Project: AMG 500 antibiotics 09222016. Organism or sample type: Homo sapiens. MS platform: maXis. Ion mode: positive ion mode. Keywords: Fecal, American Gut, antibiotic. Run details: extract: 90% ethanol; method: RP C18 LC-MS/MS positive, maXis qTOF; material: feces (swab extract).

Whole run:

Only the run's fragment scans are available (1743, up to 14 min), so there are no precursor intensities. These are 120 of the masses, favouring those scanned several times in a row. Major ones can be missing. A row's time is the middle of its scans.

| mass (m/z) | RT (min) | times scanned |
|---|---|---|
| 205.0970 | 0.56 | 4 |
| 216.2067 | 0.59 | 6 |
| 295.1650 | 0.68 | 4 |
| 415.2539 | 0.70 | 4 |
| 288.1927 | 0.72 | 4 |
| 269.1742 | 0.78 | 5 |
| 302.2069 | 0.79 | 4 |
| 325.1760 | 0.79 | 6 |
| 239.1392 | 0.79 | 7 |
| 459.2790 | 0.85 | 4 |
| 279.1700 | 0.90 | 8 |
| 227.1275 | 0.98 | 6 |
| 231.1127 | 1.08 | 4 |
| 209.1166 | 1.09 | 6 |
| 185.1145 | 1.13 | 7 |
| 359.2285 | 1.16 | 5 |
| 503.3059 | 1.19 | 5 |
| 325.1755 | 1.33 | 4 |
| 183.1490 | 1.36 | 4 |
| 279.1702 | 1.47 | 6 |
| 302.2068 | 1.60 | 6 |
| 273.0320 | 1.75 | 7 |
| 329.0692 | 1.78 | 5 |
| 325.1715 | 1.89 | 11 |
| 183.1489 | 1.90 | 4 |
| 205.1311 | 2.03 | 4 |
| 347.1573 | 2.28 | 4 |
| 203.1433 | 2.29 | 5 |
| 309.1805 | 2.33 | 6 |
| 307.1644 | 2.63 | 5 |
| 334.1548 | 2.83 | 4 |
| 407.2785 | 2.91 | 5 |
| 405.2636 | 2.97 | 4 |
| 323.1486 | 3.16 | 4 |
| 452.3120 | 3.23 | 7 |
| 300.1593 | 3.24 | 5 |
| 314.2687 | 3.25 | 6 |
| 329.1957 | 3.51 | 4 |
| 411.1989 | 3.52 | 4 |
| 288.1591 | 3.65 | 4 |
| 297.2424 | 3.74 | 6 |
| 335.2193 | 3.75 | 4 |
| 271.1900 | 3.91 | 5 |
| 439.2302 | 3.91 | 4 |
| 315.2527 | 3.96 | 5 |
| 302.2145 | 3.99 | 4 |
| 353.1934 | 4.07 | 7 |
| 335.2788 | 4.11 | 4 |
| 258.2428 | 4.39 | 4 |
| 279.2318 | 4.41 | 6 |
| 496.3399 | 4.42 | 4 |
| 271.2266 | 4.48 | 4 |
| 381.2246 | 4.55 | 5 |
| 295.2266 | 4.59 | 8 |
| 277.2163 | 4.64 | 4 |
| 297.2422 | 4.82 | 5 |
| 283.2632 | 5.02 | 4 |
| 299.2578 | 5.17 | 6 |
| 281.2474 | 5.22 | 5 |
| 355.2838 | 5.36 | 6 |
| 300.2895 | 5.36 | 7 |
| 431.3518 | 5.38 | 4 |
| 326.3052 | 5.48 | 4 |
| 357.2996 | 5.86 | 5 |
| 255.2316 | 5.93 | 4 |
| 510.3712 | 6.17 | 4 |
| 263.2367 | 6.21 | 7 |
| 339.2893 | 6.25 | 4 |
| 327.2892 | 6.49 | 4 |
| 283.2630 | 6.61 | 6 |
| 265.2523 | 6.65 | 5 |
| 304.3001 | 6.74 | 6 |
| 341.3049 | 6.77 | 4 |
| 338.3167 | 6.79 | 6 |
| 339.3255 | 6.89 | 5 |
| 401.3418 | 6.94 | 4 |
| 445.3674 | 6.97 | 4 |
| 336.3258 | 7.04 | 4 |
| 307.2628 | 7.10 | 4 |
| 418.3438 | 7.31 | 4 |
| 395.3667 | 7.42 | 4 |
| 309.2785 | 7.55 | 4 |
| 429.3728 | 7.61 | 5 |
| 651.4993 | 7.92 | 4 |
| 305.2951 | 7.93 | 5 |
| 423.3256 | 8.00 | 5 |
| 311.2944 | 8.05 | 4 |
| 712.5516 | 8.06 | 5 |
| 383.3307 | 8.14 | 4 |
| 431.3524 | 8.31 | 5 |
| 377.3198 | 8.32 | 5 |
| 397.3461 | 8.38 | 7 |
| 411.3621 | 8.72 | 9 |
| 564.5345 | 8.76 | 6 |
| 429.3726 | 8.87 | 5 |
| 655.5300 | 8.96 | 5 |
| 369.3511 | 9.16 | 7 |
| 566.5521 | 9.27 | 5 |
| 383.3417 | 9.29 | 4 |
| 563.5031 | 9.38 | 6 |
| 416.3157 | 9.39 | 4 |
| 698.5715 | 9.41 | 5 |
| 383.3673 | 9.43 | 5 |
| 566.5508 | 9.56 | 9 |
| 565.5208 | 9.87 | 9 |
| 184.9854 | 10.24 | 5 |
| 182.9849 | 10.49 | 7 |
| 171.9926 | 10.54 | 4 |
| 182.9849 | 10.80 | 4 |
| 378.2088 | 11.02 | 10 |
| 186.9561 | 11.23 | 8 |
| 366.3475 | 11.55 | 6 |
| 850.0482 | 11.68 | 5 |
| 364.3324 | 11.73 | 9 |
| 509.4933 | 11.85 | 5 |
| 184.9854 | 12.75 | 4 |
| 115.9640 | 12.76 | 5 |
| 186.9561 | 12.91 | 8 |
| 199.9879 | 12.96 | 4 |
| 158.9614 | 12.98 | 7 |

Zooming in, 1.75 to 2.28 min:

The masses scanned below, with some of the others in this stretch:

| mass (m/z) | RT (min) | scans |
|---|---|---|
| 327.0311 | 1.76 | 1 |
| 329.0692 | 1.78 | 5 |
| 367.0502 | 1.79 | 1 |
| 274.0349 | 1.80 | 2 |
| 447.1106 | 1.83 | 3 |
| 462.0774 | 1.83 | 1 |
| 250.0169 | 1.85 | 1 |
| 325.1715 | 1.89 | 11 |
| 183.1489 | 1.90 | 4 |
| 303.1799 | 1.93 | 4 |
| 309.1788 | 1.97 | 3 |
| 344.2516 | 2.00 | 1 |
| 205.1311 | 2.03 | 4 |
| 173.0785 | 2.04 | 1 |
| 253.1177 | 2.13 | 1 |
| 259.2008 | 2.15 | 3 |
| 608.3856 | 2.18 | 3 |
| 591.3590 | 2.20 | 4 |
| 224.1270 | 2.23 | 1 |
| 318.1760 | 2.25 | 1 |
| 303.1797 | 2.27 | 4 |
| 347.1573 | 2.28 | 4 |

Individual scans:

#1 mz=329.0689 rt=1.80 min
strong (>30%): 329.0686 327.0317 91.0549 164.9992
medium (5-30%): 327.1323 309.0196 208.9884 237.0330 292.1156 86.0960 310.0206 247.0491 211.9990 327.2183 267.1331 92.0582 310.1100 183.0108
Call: Mass differences fit C6H10O4 to 183.0108. Fragments with one fitting formula: 86.0960 C5H12N+. Possible markers: 86.0960 (leucine or isoleucine immonium).

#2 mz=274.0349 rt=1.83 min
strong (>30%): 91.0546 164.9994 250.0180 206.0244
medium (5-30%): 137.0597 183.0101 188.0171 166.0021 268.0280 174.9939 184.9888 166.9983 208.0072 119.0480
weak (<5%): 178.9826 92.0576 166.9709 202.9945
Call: Probably not a sample metabolite as such: iron adduct ion, FeC7H17NO5Na+.

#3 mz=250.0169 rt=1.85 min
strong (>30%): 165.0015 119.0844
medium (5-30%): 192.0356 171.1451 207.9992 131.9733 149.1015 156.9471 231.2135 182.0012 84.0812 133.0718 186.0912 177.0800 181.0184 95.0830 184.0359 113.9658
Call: Not annotated.

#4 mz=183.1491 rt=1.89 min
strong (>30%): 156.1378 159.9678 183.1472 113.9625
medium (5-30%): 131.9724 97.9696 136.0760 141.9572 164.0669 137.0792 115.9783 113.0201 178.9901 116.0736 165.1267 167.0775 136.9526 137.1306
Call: Ion C10H19N2O+, likely [M+H]+ of C10H18N2O; structure open. Some main peaks are unassigned, so the spectrum may be mixed.

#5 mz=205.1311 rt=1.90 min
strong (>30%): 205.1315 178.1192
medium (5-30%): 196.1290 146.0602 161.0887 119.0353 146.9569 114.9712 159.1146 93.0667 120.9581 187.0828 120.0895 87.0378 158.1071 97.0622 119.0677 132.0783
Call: The ion is C10H18N2NaO+. This scan alone may not settle the call.

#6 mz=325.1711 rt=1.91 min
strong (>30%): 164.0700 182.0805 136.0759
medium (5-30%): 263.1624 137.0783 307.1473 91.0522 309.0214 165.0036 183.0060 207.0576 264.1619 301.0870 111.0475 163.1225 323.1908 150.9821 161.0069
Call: Fragments with one fitting formula: 163.1225 C10H15N2+, 136.0759 C8H10NO+. Possible markers: 136.0759 (tyrosine immonium).

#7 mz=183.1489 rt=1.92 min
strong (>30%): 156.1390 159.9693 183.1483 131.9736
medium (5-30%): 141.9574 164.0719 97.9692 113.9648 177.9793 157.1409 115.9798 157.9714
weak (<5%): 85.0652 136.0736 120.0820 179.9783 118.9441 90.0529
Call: The ion is C10H19N2O+. This scan alone may not settle the call. Some main peaks are unassigned, so the spectrum may be mixed.

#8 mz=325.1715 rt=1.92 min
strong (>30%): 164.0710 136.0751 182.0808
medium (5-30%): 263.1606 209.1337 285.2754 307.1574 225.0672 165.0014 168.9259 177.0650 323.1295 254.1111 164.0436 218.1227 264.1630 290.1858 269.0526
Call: Unknown.

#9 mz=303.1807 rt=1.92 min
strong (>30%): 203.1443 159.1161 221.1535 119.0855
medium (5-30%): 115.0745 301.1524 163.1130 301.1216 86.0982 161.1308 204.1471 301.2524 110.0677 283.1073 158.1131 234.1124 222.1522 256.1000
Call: Unknown.

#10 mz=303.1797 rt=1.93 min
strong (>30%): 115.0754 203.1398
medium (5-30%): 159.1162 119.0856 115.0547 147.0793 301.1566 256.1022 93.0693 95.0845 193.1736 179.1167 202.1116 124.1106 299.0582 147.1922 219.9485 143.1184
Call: Ion formula probably C15H27O6+. Some main peaks are unassigned, so the spectrum may be mixed.

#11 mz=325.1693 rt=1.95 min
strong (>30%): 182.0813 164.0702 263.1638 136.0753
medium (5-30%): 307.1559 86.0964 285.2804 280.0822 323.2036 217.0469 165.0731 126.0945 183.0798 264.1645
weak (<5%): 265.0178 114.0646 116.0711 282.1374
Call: Fragments with one fitting formula: 136.0753 C8H10NO+, 86.0964 C5H12N+. Possible markers: 136.0753 (tyrosine immonium).

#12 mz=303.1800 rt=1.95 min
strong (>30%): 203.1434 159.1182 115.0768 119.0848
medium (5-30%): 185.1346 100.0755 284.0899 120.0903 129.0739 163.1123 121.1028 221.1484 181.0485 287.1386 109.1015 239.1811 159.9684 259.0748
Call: The ion is C15H27O6+.

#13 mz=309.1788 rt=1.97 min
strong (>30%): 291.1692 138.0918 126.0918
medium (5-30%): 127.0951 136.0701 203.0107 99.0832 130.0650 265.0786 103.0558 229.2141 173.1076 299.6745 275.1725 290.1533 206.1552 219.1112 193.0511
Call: Mass differences fit H2O to 291.1692. Fragments with one fitting formula: 138.0918 C8H12NO+, 130.0650 C9H8N+, 126.0918 C7H12NO+. Possible markers: 130.0650 (indole methylene).

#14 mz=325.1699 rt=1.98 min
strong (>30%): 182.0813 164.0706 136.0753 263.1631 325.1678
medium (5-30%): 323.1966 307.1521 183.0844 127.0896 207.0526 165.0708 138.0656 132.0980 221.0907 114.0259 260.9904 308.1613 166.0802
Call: Fragments with one fitting formula: 138.0656 C6H8N3O+, 136.0753 C8H10NO+. Possible markers: 136.0753 (tyrosine immonium).

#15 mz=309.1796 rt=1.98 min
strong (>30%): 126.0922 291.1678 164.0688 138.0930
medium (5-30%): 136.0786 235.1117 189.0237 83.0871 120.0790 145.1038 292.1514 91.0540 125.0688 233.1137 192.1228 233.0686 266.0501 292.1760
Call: Fragments with one fitting formula: 91.0540 C7H7+. Possible markers: 91.0540 (benzyl or tropylium).

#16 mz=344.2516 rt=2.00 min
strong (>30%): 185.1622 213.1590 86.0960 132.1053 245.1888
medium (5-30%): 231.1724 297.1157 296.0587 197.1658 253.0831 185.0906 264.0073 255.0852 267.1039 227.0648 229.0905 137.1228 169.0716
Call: Fragments with one fitting formula: 86.0960 C5H12N+. Possible markers: 86.0960 (leucine or isoleucine immonium).

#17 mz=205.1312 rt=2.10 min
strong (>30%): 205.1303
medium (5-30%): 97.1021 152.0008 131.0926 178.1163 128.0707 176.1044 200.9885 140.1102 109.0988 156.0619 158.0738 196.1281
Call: Ion formula probably C10H18N2NaO+. This scan alone may not settle the call.

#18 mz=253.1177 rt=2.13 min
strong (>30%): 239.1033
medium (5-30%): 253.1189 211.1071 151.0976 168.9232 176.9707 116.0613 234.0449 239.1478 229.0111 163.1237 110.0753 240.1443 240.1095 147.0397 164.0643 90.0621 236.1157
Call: Ion formula probably C12H17N2O4+.

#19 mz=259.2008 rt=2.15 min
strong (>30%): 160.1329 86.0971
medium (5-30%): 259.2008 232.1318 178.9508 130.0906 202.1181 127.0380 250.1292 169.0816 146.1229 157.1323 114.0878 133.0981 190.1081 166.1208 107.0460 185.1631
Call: Fragments with one fitting formula: 160.1329 C8H18NO2+.

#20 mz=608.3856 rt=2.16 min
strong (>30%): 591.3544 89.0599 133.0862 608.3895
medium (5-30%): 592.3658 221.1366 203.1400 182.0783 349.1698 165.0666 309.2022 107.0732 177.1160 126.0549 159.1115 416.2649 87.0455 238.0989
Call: Ion formula probably C26H58NO14+.

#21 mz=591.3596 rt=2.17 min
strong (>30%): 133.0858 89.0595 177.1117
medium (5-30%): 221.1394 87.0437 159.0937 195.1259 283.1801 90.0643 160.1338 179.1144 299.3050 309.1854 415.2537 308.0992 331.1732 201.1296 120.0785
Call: Likely HO-PEG13-OH, OCCOCCOCCOCCOCCOCCOCCOCCOCCOCCOCCOCCOCCO (C26H54O14, [M+H]+).
Structure candidates for C26H54O14 [M+H]+, most likely first:
HO-PEG13-OH, OCCOCCOCCOCCOCCOCCOCCOCCOCCOCCOCCOCCOCCO (0.87)
not listed (0.13)
Peak formulas, by exact mass:
m/z 87.0437 C4H7O2+
m/z 89.0595 C4H9O2+ from *CCOCCO
m/z 133.0858 C6H13O3+ from *CCOCCOCCO
m/z 177.1117 C8H17O4+ from *CCOCCOCCOCCO
m/z 309.1854 C21H25O2+
m/z 415.2537 C18H39O10+ from *OCCOCCOCCOCCOCCOCCOCCOCCOCCO

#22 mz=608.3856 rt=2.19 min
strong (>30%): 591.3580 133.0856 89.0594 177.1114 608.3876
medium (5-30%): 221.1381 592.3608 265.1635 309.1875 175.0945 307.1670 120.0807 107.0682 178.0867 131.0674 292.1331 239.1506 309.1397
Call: Comes out with scan 21, and the two masses fit one molecule, C26H54O14, as [M+H]+ there and [M+NH4]+ here. Likely HO-PEG13-OH, OCCOCCOCCOCCOCCOCCOCCOCCOCCOCCOCCOCCOCCO (C26H54O14, [M+NH4]+). Class: Organooxygen compounds.
Structure candidates for C26H54O14 [M+NH4]+, most likely first:
HO-PEG13-OH, OCCOCCOCCOCCOCCOCCOCCOCCOCCOCCOCCOCCOCCO (0.82)
not listed (0.18)
Peak formulas, by exact mass:
m/z 89.0594 C4H9O2+ from *CCOCCO
m/z 133.0856 C6H13O3+ from *CCOCCOCCO
m/z 177.1114 C8H17O4+ from *CCOCCOCCOCCO
m/z 178.0867 C10H12NO2+
m/z 221.1381 C10H21O5+ from *CCOCCOCCOCCOCCO
m/z 265.1635 C12H25O6+ from *CCOCCOCCOCCOCCOCCO
m/z 292.1331 C19H18NO2+
m/z 591.3580 C26H55O14+ (loss of NH3)
m/z 608.3876 C26H58NO14+ (precursor)

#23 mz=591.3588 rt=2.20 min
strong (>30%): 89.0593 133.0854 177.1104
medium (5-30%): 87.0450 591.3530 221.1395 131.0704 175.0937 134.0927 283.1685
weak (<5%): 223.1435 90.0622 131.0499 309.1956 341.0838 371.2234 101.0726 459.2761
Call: Likely HO-PEG13-OH, OCCOCCOCCOCCOCCOCCOCCOCCOCCOCCOCCOCCOCCO (C26H54O14, [M+H]+). Class: Organooxygen compounds. This scan alone may not settle the call.
Structure candidates for C26H54O14 [M+H]+, most likely first:
HO-PEG13-OH, OCCOCCOCCOCCOCCOCCOCCOCCOCCOCCOCCOCCOCCO (0.87)
not listed (0.13)
Peak formulas, by exact mass:
m/z 87.0450 C4H7O2+
m/z 89.0593 C4H9O2+ from *CCOCCO
m/z 131.0499 C9H7O+
m/z 131.0704 C6H11O3+
m/z 133.0854 C6H13O3+ from *CCOCCOCCO
m/z 283.1685 C19H23O2+
m/z 591.3530 C26H55O14+ (precursor)

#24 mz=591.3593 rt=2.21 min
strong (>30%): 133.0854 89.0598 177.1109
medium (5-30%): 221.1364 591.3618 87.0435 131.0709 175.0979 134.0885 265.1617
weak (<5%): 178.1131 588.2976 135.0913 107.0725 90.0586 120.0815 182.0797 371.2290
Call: Likely HO-PEG13-OH, OCCOCCOCCOCCOCCOCCOCCOCCOCCOCCOCCOCCOCCO (C26H54O14, [M+H]+). This scan alone may not settle the call.
Structure candidates for C26H54O14 [M+H]+, most likely first:
HO-PEG13-OH, OCCOCCOCCOCCOCCOCCOCCOCCOCCOCCOCCOCCOCCO (0.78)
not listed (0.22)
Peak formulas, by exact mass:
m/z 87.0435 C4H7O2+
m/z 89.0598 C4H9O2+ from *CCOCCO
m/z 131.0709 C6H11O3+
m/z 133.0854 C6H13O3+ from *CCOCCOCCO
m/z 591.3618 C26H55O14+ (precursor)

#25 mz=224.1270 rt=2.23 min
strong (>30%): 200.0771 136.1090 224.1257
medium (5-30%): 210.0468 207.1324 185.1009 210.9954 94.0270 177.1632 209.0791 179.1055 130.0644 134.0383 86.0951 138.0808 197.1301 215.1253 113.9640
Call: Mass differences fit CH3NO to 179.1055.

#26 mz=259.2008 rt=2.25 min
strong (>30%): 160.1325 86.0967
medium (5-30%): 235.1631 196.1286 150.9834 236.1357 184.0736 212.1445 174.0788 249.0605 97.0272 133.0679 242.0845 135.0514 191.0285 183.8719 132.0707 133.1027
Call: Fragments with one fitting formula: 86.0967 C5H12N+.

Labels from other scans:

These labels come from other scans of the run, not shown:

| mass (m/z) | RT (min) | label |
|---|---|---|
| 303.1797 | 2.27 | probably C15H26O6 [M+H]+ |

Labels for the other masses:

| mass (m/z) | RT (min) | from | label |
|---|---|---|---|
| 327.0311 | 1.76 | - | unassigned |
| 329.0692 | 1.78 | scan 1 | unassigned |
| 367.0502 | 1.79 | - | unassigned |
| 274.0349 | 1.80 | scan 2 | probably an iron adduct ion |
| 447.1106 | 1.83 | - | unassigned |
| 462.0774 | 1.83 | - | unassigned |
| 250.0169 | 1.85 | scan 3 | unassigned |
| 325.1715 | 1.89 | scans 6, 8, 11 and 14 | unassigned |
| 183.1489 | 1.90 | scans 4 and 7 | probably C10H18N2O [M+H]+ (the spectrum may be mixed) |
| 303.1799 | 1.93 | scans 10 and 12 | tentatively C15H27O6+ (the spectrum may be mixed) |
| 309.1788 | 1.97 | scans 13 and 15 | unassigned |
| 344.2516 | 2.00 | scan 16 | unassigned |
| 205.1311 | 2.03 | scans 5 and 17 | probably C10H18N2NaO+ |
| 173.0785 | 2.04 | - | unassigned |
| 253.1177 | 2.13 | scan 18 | tentatively C12H17N2O4+ |
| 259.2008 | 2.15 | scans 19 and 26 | unassigned |
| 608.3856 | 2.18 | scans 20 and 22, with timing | probably [M+NH4]+ of the molecule that gives 591.3590 (likely HO-PEG13-OH), usually a lab contaminant |
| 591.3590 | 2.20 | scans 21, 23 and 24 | likely HO-PEG13-OH, C26H54O14 [M+H]+, usually a lab contaminant |
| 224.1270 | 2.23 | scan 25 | unassigned |
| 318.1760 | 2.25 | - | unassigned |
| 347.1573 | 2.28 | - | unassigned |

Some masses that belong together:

- At 2.20 min, 2 masses probably come from one molecule, likely HO-PEG13-OH (C26H54O14), usually a lab contaminant: 591.3590 [M+H]+ and 608.3856 [M+NH4]+.